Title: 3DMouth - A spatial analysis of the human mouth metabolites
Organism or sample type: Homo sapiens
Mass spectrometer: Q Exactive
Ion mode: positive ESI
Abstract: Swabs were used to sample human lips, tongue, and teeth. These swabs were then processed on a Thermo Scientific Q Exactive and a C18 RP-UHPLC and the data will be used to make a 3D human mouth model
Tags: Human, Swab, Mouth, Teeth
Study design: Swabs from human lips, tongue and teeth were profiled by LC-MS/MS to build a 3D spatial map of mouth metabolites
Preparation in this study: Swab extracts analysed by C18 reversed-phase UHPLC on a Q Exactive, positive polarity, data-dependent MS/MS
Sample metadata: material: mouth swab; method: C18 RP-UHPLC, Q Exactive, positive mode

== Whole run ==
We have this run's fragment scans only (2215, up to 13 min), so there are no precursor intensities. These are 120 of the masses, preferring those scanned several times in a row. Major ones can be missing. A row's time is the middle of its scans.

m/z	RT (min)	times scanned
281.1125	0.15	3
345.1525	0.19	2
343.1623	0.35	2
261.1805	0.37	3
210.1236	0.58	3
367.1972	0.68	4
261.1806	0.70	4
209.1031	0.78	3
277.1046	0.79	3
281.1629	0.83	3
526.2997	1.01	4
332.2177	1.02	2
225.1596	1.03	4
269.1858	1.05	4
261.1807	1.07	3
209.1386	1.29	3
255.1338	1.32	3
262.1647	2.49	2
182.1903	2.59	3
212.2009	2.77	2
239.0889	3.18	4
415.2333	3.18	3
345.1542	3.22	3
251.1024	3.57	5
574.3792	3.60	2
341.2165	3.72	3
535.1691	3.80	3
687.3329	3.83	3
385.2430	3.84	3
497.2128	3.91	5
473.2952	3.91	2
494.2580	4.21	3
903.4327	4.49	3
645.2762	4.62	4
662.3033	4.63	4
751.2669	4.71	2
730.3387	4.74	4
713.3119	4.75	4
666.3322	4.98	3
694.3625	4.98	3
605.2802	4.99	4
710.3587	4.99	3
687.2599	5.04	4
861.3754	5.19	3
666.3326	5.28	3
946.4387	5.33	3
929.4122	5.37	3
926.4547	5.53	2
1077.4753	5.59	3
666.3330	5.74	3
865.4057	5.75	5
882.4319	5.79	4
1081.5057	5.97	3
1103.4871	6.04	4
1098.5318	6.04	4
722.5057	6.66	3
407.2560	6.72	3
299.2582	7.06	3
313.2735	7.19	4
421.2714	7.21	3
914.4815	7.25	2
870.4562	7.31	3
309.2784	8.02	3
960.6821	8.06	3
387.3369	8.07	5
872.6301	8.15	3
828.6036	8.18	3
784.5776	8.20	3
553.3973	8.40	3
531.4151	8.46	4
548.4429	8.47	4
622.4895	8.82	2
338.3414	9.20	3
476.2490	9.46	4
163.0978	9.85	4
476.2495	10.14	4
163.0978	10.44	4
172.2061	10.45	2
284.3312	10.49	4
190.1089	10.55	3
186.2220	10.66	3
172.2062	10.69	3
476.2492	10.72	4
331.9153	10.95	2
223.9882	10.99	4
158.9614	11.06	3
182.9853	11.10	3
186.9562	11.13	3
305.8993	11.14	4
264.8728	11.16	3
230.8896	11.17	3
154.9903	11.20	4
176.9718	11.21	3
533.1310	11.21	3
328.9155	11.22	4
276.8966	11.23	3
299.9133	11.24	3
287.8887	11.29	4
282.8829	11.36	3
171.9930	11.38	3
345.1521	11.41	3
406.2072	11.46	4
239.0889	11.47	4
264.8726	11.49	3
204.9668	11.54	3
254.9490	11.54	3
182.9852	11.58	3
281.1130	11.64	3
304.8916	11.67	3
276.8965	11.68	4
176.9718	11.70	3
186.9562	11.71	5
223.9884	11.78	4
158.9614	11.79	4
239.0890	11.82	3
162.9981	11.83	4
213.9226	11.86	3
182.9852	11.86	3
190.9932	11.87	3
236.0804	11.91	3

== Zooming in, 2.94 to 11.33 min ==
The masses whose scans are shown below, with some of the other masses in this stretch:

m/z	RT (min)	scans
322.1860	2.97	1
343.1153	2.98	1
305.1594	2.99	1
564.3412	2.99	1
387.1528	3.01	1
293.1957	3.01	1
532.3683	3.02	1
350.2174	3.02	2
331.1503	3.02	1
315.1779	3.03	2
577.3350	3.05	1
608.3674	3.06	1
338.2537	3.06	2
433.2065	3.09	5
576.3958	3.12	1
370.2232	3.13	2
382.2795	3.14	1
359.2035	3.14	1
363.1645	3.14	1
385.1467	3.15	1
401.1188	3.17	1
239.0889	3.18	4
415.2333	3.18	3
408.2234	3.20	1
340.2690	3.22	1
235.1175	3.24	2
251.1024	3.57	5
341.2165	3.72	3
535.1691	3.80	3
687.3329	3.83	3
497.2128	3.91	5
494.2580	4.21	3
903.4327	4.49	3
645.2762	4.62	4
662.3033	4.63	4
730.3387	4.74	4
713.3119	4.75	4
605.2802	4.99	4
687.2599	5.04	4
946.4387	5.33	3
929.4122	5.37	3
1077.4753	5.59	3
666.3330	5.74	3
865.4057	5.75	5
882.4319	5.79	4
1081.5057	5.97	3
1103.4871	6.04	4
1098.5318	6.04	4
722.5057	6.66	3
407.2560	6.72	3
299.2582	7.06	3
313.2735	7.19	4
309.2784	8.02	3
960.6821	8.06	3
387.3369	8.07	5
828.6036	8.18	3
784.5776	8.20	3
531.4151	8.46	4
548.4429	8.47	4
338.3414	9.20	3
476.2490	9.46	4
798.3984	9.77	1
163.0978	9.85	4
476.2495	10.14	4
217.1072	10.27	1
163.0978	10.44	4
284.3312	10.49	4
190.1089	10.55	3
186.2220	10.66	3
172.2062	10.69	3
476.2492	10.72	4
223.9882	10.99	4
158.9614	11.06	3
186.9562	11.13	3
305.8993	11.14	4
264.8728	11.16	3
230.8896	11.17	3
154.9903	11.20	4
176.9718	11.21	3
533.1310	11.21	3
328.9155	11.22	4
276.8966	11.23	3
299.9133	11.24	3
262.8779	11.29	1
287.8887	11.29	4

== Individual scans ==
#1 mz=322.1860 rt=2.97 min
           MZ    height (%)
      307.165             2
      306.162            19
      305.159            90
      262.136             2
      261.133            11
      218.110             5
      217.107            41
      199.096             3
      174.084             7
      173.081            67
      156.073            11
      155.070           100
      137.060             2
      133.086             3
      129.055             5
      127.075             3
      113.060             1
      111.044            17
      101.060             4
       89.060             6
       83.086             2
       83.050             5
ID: [M+NH4]+ of C14H24O7; best candidate, uncertain: 1,4,7,10,13-pentaoxacyclononadecane-14,19-dione, O=C1CCCCC(=O)OCCOCCOCCOCCO1.
Possible structures for C14H24O7 [M+NH4]+ (probability): 1,4,7,10,13-pentaoxacyclononadecane-14,19-dione, O=C1CCCCC(=O)OCCOCCOCCOCCO1 0.52; not listed 0.48
Peak formulas, by exact mass: 83.050: C5H7O+; 89.060: C4H9O2+; 111.044: C6H7O2+; 129.055: C6H9O3+; 217.107: C10H17O5+; 261.133: C12H21O6+ (loss of C2H7NO); 305.159: C14H25O7+ (loss of NH3)

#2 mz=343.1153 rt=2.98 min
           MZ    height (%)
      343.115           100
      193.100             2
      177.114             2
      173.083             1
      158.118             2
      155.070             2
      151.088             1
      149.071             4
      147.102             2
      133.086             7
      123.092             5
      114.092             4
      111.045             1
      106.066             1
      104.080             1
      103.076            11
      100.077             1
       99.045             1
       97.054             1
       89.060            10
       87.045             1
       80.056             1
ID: Appears at about the same time as scan 1, and together they fit one molecule, C14H24O7, as [M+NH4]+ there and [M+K]+ here. The ion is then C14H24KO7+.
Peak formulas, by exact mass: 89.060: C4H9O2+; 103.076: C5H11O2+; 133.086: C6H13O3+; 147.102: C7H15O3+; 151.088: C8H16K+; 193.100: C10H18KO+; 343.115: C14H24KO7+ (precursor)

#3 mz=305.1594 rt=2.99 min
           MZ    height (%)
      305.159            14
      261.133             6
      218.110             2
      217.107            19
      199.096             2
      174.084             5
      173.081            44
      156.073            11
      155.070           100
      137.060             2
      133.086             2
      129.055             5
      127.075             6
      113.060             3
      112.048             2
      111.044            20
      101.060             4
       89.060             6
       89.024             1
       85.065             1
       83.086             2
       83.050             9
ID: Comes out with scan 1, and the two masses fit one molecule, C14H24O7, as [M+NH4]+ there and [M+H]+ here. That would make the ion C14H25O7+.
Possible structures (probability): 1,4,7,10,13-pentaoxacyclononadecane-14,19-dione, O=C1CCCCC(=O)OCCOCCOCCOCCO1 as [M+H]+ 0.37; bis[2-(2-hydroxyethoxy)ethyl] hexanedioate, O=C(CCCCC(=O)OCCOCCO)OCCOCCO as [M+H-H2O]+ 0.08; not listed 0.55
Peak formulas, by exact mass: 83.050: C5H7O+; 89.060: C4H9O2+; 111.044: C6H7O2+; 127.075: C7H11O2+; 129.055: C6H9O3+; 217.107: C10H17O5+ (loss of C4H8O2); 261.133: C12H21O6+ (loss of C2H4O); 305.159: C14H25O7+ (precursor)

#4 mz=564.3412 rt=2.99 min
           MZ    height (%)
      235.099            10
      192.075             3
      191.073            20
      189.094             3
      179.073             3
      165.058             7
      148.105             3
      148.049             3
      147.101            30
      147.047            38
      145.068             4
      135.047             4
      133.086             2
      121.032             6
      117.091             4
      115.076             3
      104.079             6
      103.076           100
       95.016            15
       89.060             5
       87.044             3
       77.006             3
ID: Ion formula probably C24H54NO11S+.
Peak formulas, by exact mass: 89.060: C4H9O2+; 95.016: C2H7O2S+; 103.076: C5H11O2+; 117.091: C6H13O2+; 121.032: C4H9O2S+; 147.047: C6H11O2S+; 147.101: C7H15O3+

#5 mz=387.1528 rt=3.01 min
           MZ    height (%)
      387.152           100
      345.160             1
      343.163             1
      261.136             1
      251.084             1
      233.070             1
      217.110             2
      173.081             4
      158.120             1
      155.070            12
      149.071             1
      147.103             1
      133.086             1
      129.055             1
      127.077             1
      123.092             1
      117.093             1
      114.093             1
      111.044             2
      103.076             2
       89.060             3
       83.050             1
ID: Likely formula C18H24N2O6 ([M+Na]+, ion C18H24N2NaO6+). This ion alone may not settle the call.
Peak formulas, by exact mass: 83.050: C5H7O+; 89.060: C4H9O2+; 103.076: C5H11O2+; 111.044: C6H7O2+; 123.092: C7H11N2+; 129.055: C6H9O3+; 133.086: C6H13O3+; 149.071: C8H9N2O+; 217.110: C13H15NO2+•; 261.136: C16H18N2Na+; 343.163: C17H24N2NaO4+ (loss of CO2); 387.152: C18H24N2NaO6+ (precursor)

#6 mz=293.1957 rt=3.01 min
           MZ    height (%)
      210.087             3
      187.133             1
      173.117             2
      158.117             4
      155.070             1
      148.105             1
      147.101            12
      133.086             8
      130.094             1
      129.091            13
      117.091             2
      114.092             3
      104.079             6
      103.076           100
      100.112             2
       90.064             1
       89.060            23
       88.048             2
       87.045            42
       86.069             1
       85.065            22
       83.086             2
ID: Likely formula C14H28O6 ([M+H]+, ion C14H29O6+).
Possible structures for C14H28O6 [M+H]+ (probability): C=CCOCCOCCOCCOCCOCCOC 0.47; 2,12-dimethyl-1,4,7,10,13,16-hexaoxacyclooctadecane, CC1COCCOCCOCC(C)OCCOCCO1 0.03; not listed 0.50
Peak formulas, by exact mass: 85.065: C5H9O+; 87.045: C4H7O2+; 89.060: C4H9O2+; 103.076: C5H11O2+; 129.091: C7H13O2+; 133.086: C6H13O3+; 147.101: C7H15O3+

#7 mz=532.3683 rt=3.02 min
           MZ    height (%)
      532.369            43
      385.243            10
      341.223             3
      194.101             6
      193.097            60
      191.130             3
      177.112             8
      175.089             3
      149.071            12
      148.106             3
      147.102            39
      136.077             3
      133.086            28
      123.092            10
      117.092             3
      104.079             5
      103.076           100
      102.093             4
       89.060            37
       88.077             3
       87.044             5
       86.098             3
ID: Ion formula probably C24H54NO11+.
Possible structures for C24H50O11 [M+NH4]+ (probability): COCCOCCOCCOCCOCCOCCOCCOCCOCCOCCOC(C)C 0.38; not listed 0.62
Peak formulas, by exact mass: 87.044: C4H7O2+; 89.060: C4H9O2+; 103.076: C5H11O2+; 133.086: C6H13O3+; 147.102: C7H15O3+; 177.112: C8H17O4+; 385.243: C17H37O9+; 532.369: C24H54NO11+ (precursor)

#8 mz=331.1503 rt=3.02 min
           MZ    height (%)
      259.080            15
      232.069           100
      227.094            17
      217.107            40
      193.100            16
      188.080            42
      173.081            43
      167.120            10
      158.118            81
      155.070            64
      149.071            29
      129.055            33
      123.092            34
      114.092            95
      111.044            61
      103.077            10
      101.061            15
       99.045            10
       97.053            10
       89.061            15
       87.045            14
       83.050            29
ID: Elutes with scan 6, and together they fit one molecule, C14H28O6, as [M+H]+ there and [M+K]+ here. From this scan alone: Small ions: 123.092 C7H11N2+, 111.044 C6H7O2+, 99.045 C5H7O2+, 83.050 C5H7O+. Candidate ion formulas, none certain: C14H23N2O7+, score 0.28. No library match.

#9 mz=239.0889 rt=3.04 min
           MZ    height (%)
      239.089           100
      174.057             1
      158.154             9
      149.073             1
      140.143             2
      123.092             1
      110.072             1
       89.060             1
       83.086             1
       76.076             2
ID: The ion is C10H16NaO5+. This ion alone may not settle the call.

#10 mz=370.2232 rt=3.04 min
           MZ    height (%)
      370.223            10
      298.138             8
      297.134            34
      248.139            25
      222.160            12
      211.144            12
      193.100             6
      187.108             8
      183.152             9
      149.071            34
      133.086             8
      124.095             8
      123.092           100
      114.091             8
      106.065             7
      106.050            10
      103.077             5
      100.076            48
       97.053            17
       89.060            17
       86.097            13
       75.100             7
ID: Likely formula C20H27N5O2 ([M+H]+, ion C20H28N5O2+).
Peak formulas, by exact mass: 86.097: C5H12N+; 100.076: C5H10NO+; 106.065: C7H8N+; 114.091: C6H12NO+; 123.092: C7H11N2+; 149.071: C8H9N2O+; 211.144: C11H19N2O2+; 222.160: C12H20N3O+; 248.139: C13H18N3O2+; 297.134: C16H17N4O2+ (loss of C4H11N); 370.223: C20H28N5O2+ (precursor)

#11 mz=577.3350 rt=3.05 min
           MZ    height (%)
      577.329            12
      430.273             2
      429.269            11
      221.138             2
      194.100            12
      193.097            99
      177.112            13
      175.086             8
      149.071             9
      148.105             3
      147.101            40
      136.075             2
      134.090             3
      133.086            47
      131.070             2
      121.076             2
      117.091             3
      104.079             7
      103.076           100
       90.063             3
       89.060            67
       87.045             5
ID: Small ions: 103.076 C5H11O2+, 89.060 C4H9O2+. No formula scored well. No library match.

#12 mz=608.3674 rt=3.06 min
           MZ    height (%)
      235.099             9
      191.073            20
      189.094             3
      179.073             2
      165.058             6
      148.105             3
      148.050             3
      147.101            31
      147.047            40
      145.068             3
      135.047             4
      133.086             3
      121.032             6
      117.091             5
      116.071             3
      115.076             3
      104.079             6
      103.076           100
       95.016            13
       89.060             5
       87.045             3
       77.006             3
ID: Ion formula probably C26H58NO12S+.
Peak formulas, by exact mass: 89.060: C4H9O2+; 95.016: C2H7O2S+; 103.076: C5H11O2+; 117.091: C6H13O2+; 121.032: C4H9O2S+; 135.047: C5H11O2S+; 147.047: C6H11O2S+; 147.101: C7H15O3+

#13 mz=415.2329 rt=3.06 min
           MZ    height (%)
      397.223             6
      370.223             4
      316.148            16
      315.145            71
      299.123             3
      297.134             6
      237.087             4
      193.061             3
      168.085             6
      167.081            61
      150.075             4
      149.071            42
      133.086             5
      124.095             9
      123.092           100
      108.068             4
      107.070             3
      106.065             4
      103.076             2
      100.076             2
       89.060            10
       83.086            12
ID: Ion formula probably C22H31N4O4+.
Peak formulas, by exact mass: 83.086: C6H11+; 106.065: C7H8N+; 123.092: C7H11N2+; 149.071: C8H9N2O+; 167.081: C8H11N2O2+; 297.134: C16H17N4O2+; 315.145: C16H19N4O3+; 397.223: C22H29N4O3+ (loss of H2O)

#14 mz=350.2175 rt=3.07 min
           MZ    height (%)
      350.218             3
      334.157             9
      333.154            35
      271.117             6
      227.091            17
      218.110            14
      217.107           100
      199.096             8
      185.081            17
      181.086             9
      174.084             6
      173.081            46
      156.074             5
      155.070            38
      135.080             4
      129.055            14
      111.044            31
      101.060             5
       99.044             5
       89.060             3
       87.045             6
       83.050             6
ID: Candidate ion formulas, none certain: C16H32NO7+, score 0.57. The first would be C16H28O7 as [M+NH4]+. If C16H32NO7+: fragment formulas: 217.107 C10H17O5+, 185.081 C9H13O4+, 181.086 C10H13O3+, 129.055 C6H9O3+, 111.044 C6H7O2+, 101.060 C5H9O2+, 99.044 C5H7O2+, 87.045 C4H7O2+, 83.050 C5H7O+. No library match.

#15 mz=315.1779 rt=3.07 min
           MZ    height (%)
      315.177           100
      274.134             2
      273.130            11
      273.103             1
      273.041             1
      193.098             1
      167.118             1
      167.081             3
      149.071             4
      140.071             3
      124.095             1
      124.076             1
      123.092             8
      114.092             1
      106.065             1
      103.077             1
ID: Appears at about the same time as scan 6, and together they fit one molecule, C14H28O6, as [M+H]+ there and [M+Na]+ here. So this ion is probably C14H28NaO6+.

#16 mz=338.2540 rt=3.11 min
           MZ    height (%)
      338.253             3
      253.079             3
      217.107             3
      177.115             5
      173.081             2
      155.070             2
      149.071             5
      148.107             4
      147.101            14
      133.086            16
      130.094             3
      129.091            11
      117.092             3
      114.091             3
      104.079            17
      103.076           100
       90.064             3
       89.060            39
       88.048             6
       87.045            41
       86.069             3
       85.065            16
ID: Ion formula probably C16H36NO6+.
Possible structures for C16H32O6 [M+NH4]+ (probability): C=CCOCCOCCOCCOCCOCCOC(C)C 0.13; C=CCOCCOCCOCCOCCOCCOCCC (in silico) 0.09; not listed 0.78
Peak formulas, by exact mass: 85.065: C5H9O+; 87.045: C4H7O2+; 89.060: C4H9O2+; 103.076: C5H11O2+; 129.091: C7H13O2+; 133.086: C6H13O3+; 147.101: C7H15O3+; 338.253: C16H36NO6+ (precursor)

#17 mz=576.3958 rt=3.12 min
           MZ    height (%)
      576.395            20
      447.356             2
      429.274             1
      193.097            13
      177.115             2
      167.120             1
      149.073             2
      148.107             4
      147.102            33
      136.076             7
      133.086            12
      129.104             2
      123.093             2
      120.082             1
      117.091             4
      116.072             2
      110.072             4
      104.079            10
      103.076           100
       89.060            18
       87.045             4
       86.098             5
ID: Likely formula C26H54O12 ([M+NH4]+, ion C26H58NO12+). Class: Organooxygen compounds.
Possible structures for C26H54O12 [M+NH4]+ (probability): COCCOCCOCCOCCOCCOCCOCCOCCOCCOCCOCCOC(C)C 0.47; CCCOCCOCCOCCOCCOCCOCCOCCOCCOCCOCCOCCOC 0.10; CCOCCOCCOCCOCCOCCOCCOCCOCCOCCOCCOCCOCC 0.03; not listed 0.40
Peak formulas, by exact mass: 89.060: C4H9O2+; 103.076: C5H11O2+; 133.086: C6H13O3+; 147.102: C7H15O3+; 576.395: C26H58NO12+ (precursor)

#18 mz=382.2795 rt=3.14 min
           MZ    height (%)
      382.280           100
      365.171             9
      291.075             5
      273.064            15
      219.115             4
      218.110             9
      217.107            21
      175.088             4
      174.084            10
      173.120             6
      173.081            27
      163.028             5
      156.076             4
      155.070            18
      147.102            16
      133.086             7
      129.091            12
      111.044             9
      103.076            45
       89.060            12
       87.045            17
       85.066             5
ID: Small ions: 103.076 C5H11O2+, 89.060 C4H9O2+, 87.045 C4H7O2+. Candidate ion formulas, none certain: C18H40NO7+, score 0.48. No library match.

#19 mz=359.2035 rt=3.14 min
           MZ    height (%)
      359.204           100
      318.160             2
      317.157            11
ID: Likely formula C16H32O7 ([M+Na]+, ion C16H32NaO7+). A better scan would help confirm this.
Possible structures for C16H32O7 [M+Na]+ (probability): C=CCOCCOCCOCCOCCOCCOCCOC 0.20; not listed 0.80
Peak formulas, by exact mass: 317.157: C13H26NaO7+ (loss of C3H6); 359.204: C16H32NaO7+ (precursor)

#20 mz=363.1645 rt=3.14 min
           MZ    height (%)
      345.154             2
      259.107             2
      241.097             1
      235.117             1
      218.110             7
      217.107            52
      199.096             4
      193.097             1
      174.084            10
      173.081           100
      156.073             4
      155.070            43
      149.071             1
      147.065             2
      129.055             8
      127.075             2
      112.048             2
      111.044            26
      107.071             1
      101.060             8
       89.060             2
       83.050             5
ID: [M+H]+ of C16H26O9; best candidate, uncertain: O=C(O)CCCCC(=O)OCCOCCOC(=O)CCCCC(=O)O. Class: Carboxylic acids and derivatives.
Possible structures for C16H26O9 [M+H]+ (probability): O=C(O)CCCCC(=O)OCCOCCOC(=O)CCCCC(=O)O 0.57; not listed 0.43
Peak formulas, by exact mass: 83.050: C5H7O+; 101.060: C5H9O2+; 111.044: C6H7O2+; 129.055: C6H9O3+; 217.107: C10H17O5+

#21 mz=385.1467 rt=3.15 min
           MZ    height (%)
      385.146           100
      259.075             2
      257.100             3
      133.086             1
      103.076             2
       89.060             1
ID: Elutes with scan 20, and together they fit one molecule, C16H26O9, as [M+H]+ there and [M+Na]+ here. [M+Na]+ of C16H26O9; best candidate, uncertain: O=C(O)CCCCC(=O)OCCOCCOC(=O)CCCCC(=O)O. Class: Carboxylic acids and derivatives. This ion alone may not settle the call.
Peak formulas, by exact mass: 89.060: C4H9O2+; 103.076: C5H11O2+; 133.086: C6H13O3+; 257.100: C10H18NaO6+; 385.146: C16H26NaO9+ (precursor)

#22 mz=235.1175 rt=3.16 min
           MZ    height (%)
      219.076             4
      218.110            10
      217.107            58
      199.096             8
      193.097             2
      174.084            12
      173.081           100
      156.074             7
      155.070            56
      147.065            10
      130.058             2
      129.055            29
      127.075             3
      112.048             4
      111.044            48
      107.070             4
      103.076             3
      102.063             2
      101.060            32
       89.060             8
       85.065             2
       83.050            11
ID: [M+H]+ of C10H18O6; a weak lead is 6-[2-(2-hydroxyethoxy)ethoxy]-6-oxohexanoic acid, O=C(O)CCCCC(=O)OCCOCCO or something close to it.
Possible structures for C10H18O6 [M+H]+ (probability): 6-[2-(2-hydroxyethoxy)ethoxy]-6-oxohexanoic acid, O=C(O)CCCCC(=O)OCCOCCO 0.33; bis(2-hydroxyethyl) hexanedioate, O=C(CCCCC(=O)OCCO)OCCO 0.18; not listed 0.49
Peak formulas, by exact mass: 83.050: C5H7O+; 89.060: C4H9O2+; 101.060: C5H9O2+; 107.070: C4H11O3+; 111.044: C6H7O2+; 129.055: C6H9O3+; 147.065: C6H11O4+ (loss of C4H8O2); 199.096: C10H15O4+ (loss of 2 H2O); 217.107: C10H17O5+ (loss of H2O)

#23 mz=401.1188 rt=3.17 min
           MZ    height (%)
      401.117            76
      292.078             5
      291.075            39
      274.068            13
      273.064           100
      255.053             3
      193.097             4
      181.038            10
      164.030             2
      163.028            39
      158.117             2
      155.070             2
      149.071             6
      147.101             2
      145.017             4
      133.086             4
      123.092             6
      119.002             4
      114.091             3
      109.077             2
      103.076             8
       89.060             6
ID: Candidate ion formulas, none certain: C16H21N2O10+, score 0.76. The first would be C16H20N2O10 as [M+H]+. If C16H21N2O10+: peaks explained: 149.071 C8H9N2O+, 123.092 C7H11N2+, 103.076 C5H11O2+, 89.060 C4H9O2+. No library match.

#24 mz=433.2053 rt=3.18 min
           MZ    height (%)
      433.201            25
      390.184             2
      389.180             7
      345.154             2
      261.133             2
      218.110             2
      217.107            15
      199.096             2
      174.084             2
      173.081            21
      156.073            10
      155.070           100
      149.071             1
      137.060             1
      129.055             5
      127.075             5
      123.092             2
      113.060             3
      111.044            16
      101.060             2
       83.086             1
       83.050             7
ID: [M+H]+ of C20H32O10; best candidate, uncertain: 1,4,7,14,17,20-hexaoxacyclohexacosane-8,13,21,26-tetrone, O=C1CCCCC(=O)OCCOCCOC(=O)CCCCC(=O)OCCOCCO1. Class: Carboxylic acids and derivatives.
Possible structures for C20H32O10 [M+H]+ (probability): 1,4,7,14,17,20-hexaoxacyclohexacosane-8,13,21,26-tetrone, O=C1CCCCC(=O)OCCOCCOC(=O)CCCCC(=O)OCCOCCO1 0.67; not listed 0.33
Peak formulas, by exact mass: 83.050: C5H7O+; 111.044: C6H7O2+; 127.075: C7H11O2+; 129.055: C6H9O3+; 217.107: C10H17O5+; 389.180: C18H29O9+ (loss of C2H4O)

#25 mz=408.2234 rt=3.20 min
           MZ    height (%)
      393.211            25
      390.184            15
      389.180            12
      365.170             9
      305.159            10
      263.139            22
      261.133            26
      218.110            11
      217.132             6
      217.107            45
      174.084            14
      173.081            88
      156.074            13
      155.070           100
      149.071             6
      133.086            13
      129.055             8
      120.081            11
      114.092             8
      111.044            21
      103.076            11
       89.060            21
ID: Candidate ion formulas, none certain: C18H34NO9+, score 0.58. If C18H34NO9+: assigned product ions: 305.159 C14H25O7+, 261.133 C12H21O6+, 217.107 C10H17O5+, 133.086 C6H13O3+, 129.055 C6H9O3+, 111.044 C6H7O2+, 103.076 C5H11O2+, 89.060 C4H9O2+. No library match.

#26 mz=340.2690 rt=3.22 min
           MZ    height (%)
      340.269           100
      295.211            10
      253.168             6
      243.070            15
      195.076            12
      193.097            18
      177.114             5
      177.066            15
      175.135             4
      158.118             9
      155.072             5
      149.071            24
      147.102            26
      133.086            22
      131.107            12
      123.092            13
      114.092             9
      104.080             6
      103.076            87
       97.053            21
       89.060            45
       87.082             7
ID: Ion formula probably C16H38NO6+.
Peak formulas, by exact mass: 89.060: C4H9O2+; 103.076: C5H11O2+; 131.107: C7H15O2+; 133.086: C6H13O3+; 147.102: C7H15O3+; 158.118: C8H16NO2+; 295.211: C14H31O6+ (loss of C2H7N); 340.269: C16H38NO6+ (precursor)

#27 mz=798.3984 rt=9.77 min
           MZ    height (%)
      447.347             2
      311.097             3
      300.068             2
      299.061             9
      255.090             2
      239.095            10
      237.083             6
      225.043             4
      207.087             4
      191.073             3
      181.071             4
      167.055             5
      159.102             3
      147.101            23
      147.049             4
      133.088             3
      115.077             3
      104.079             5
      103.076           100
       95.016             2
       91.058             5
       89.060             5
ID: Small ions: 103.076 C5H11O2+, 89.060 C4H9O2+. No formula scored well. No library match.

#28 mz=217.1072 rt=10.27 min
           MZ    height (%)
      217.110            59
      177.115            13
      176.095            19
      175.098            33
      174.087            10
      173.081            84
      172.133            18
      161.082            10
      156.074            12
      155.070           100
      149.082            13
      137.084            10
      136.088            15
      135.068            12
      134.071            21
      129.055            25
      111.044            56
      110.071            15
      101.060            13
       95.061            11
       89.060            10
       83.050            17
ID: Neutral losses: C2H2O to 175.098. Small ions: 134.071 C7H8N3+, 110.071 C5H8N3+, 101.060 C5H9O2+, 95.061 C5H7N2+, 89.060 C4H9O2+, 83.050 C5H7O+. No formula scored well. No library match.

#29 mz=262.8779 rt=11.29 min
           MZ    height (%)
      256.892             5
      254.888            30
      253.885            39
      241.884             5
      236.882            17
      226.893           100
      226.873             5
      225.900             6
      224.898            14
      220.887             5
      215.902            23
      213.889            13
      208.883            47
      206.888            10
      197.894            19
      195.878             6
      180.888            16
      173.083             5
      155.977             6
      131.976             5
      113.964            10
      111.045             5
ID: Reads as inorganic or metal-containing ion.

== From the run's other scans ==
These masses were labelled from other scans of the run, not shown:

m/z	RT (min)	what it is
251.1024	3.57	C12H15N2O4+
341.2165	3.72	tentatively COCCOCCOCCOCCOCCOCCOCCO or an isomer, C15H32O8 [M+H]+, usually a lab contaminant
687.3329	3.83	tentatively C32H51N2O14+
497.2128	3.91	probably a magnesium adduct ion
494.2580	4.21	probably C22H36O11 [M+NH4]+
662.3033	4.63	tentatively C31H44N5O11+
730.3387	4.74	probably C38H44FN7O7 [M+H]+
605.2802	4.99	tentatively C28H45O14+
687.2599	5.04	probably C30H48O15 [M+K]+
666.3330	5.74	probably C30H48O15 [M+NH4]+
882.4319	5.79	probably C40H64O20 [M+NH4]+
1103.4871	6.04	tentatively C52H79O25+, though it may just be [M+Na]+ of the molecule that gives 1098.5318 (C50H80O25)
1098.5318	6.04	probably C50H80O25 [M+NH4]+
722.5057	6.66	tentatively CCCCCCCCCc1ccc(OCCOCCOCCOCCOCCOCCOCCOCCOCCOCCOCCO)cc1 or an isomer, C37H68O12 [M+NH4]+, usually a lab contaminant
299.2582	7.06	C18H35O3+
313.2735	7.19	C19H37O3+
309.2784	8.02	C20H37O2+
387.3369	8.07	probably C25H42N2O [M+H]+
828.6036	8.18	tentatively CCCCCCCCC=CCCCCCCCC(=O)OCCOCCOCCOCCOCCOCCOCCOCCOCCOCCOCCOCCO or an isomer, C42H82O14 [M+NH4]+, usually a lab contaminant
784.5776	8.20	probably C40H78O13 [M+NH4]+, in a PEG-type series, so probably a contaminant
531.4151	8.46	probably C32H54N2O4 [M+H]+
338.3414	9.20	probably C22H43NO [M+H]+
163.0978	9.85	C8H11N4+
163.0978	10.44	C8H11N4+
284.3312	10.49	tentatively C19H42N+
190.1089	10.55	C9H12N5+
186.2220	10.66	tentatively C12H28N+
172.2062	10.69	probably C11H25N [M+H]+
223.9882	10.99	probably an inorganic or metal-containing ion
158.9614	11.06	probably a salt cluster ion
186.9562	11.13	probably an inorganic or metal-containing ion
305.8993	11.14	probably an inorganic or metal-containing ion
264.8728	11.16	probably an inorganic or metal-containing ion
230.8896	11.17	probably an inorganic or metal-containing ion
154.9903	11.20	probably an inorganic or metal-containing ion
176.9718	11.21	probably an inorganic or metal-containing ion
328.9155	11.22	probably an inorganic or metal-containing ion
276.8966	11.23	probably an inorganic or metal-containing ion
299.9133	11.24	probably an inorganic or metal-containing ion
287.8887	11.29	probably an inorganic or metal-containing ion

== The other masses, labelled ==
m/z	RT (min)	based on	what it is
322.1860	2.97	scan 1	tentatively 1,4,7,10,13-pentaoxacyclononadecane-14,19-dione, C14H24O7 [M+NH4]+, usually a lab contaminant
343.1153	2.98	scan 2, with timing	probably [M+K]+ of the molecule that gives 322.1860 (C14H24O7), usually a lab contaminant
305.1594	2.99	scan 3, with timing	probably [M+H]+ of the molecule that gives 322.1860 (C14H24O7), usually a lab contaminant
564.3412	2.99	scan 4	tentatively C24H54NO11S+, in a PEG-type series, so probably a contaminant
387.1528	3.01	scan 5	probably C18H24N2O6 [M+Na]+
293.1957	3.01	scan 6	probably C14H28O6 [M+H]+, in a PEG-type series, so probably a contaminant
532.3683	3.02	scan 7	tentatively C24H54NO11+
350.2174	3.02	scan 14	not assigned
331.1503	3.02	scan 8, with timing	probably [M+K]+ of the molecule that gives 293.1957 (C14H28O6), in a PEG-type series, so probably a contaminant
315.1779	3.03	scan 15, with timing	probably [M+Na]+ of the molecule that gives 293.1957 (C14H28O6), in a PEG-type series, so probably a contaminant
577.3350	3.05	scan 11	not assigned
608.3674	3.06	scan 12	tentatively C26H58NO12S+, in a PEG-type series, so probably a contaminant
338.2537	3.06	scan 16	tentatively C16H36NO6+, in a PEG-type series, so probably a contaminant
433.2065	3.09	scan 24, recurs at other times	tentatively 1,4,7,14,17,20-hexaoxacyclohexacosane-8,13,21,26-tetrone, C20H32O10 [M+H]+, usually a lab contaminant (perhaps background, or a peak's tail)
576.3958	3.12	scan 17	probably C26H54O12 [M+NH4]+
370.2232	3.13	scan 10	probably C20H27N5O2 [M+H]+
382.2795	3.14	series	probably a PEG-type polymer or detergent, one of a series with steps of C2H4O
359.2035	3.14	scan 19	probably C16H32O7 [M+Na]+
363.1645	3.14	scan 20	tentatively O=C(O)CCCCC(=O)OCCOCCOC(=O)CCCCC(=O)O, C16H26O9 [M+H]+, usually a lab contaminant
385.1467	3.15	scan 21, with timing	probably [M+Na]+ of the molecule that gives 363.1645 (tentatively O=C(O)CCCCC(=O)OCCOCCOC(=O)CCCCC(=O)O), usually a lab contaminant
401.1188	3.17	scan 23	not assigned
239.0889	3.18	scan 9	probably C10H16NaO5+
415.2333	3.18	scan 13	tentatively C22H31N4O4+
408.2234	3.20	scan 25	not assigned
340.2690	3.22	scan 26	tentatively C16H38NO6+
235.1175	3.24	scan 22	tentatively 6-[2-(2-hydroxyethoxy)ethoxy]-6-oxohexanoic acid or an isomer, C10H18O6 [M+H]+, usually a lab contaminant
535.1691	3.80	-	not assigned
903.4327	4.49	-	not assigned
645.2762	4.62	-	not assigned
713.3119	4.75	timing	probably [M+H-NH3]+ of the molecule that gives 730.3387 (C38H44FN7O7)
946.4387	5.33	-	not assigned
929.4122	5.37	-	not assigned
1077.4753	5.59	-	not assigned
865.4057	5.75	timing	probably [M+H]+ of the molecule that gives 882.4319 (C40H64O20)
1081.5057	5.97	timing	probably [M+H]+ of the molecule that gives 1098.5318 (C50H80O25)
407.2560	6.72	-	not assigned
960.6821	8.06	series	probably a PEG-type polymer or detergent, one of a series with steps of C2H4O
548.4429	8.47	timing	probably [M+NH4]+ of the molecule that gives 531.4151 (C32H54N2O4)
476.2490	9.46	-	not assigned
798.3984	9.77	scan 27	not assigned
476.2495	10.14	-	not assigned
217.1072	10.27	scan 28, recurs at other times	not assigned (perhaps background, or a peak's tail)
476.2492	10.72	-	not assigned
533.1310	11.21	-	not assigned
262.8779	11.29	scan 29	probably an inorganic or metal-containing ion

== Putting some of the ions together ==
- At 2.97 min, 3 masses probably come from one molecule, tentatively 1,4,7,10,13-pentaoxacyclononadecane-14,19-dione (C14H24O7), usually a lab contaminant: 322.1860 [M+NH4]+, 305.1594 [M+H]+ and 343.1153 [M+K]+.
- At 3.01 min, 3 masses probably come from one molecule, C14H28O6, in a PEG-type series, so probably a contaminant: 293.1957 [M+H]+, 315.1779 [M+Na]+ and 331.1503 [M+K]+.
- At 3.14 min, 2 masses probably come from one molecule, tentatively O=C(O)CCCCC(=O)OCCOCCOC(=O)CCCCC(=O)O (C16H26O9), usually a lab contaminant: 363.1645 [M+H]+ and 385.1467 [M+Na]+.
- At 4.74 min, 2 masses probably come from one molecule, C38H44FN7O7: 730.3387 [M+H]+ and 713.3119 [M+H-NH3]+.
- At 5.79 min, 2 masses probably come from one molecule, C40H64O20: 882.4319 [M+NH4]+ and 865.4057 [M+H]+.
- At 6.04 min, 2 masses probably come from one molecule, C50H80O25: 1098.5318 [M+NH4]+ and 1081.5057 [M+H]+.
- At 8.46 min, 2 masses probably come from one molecule, C32H54N2O4: 531.4151 [M+H]+ and 548.4429 [M+NH4]+.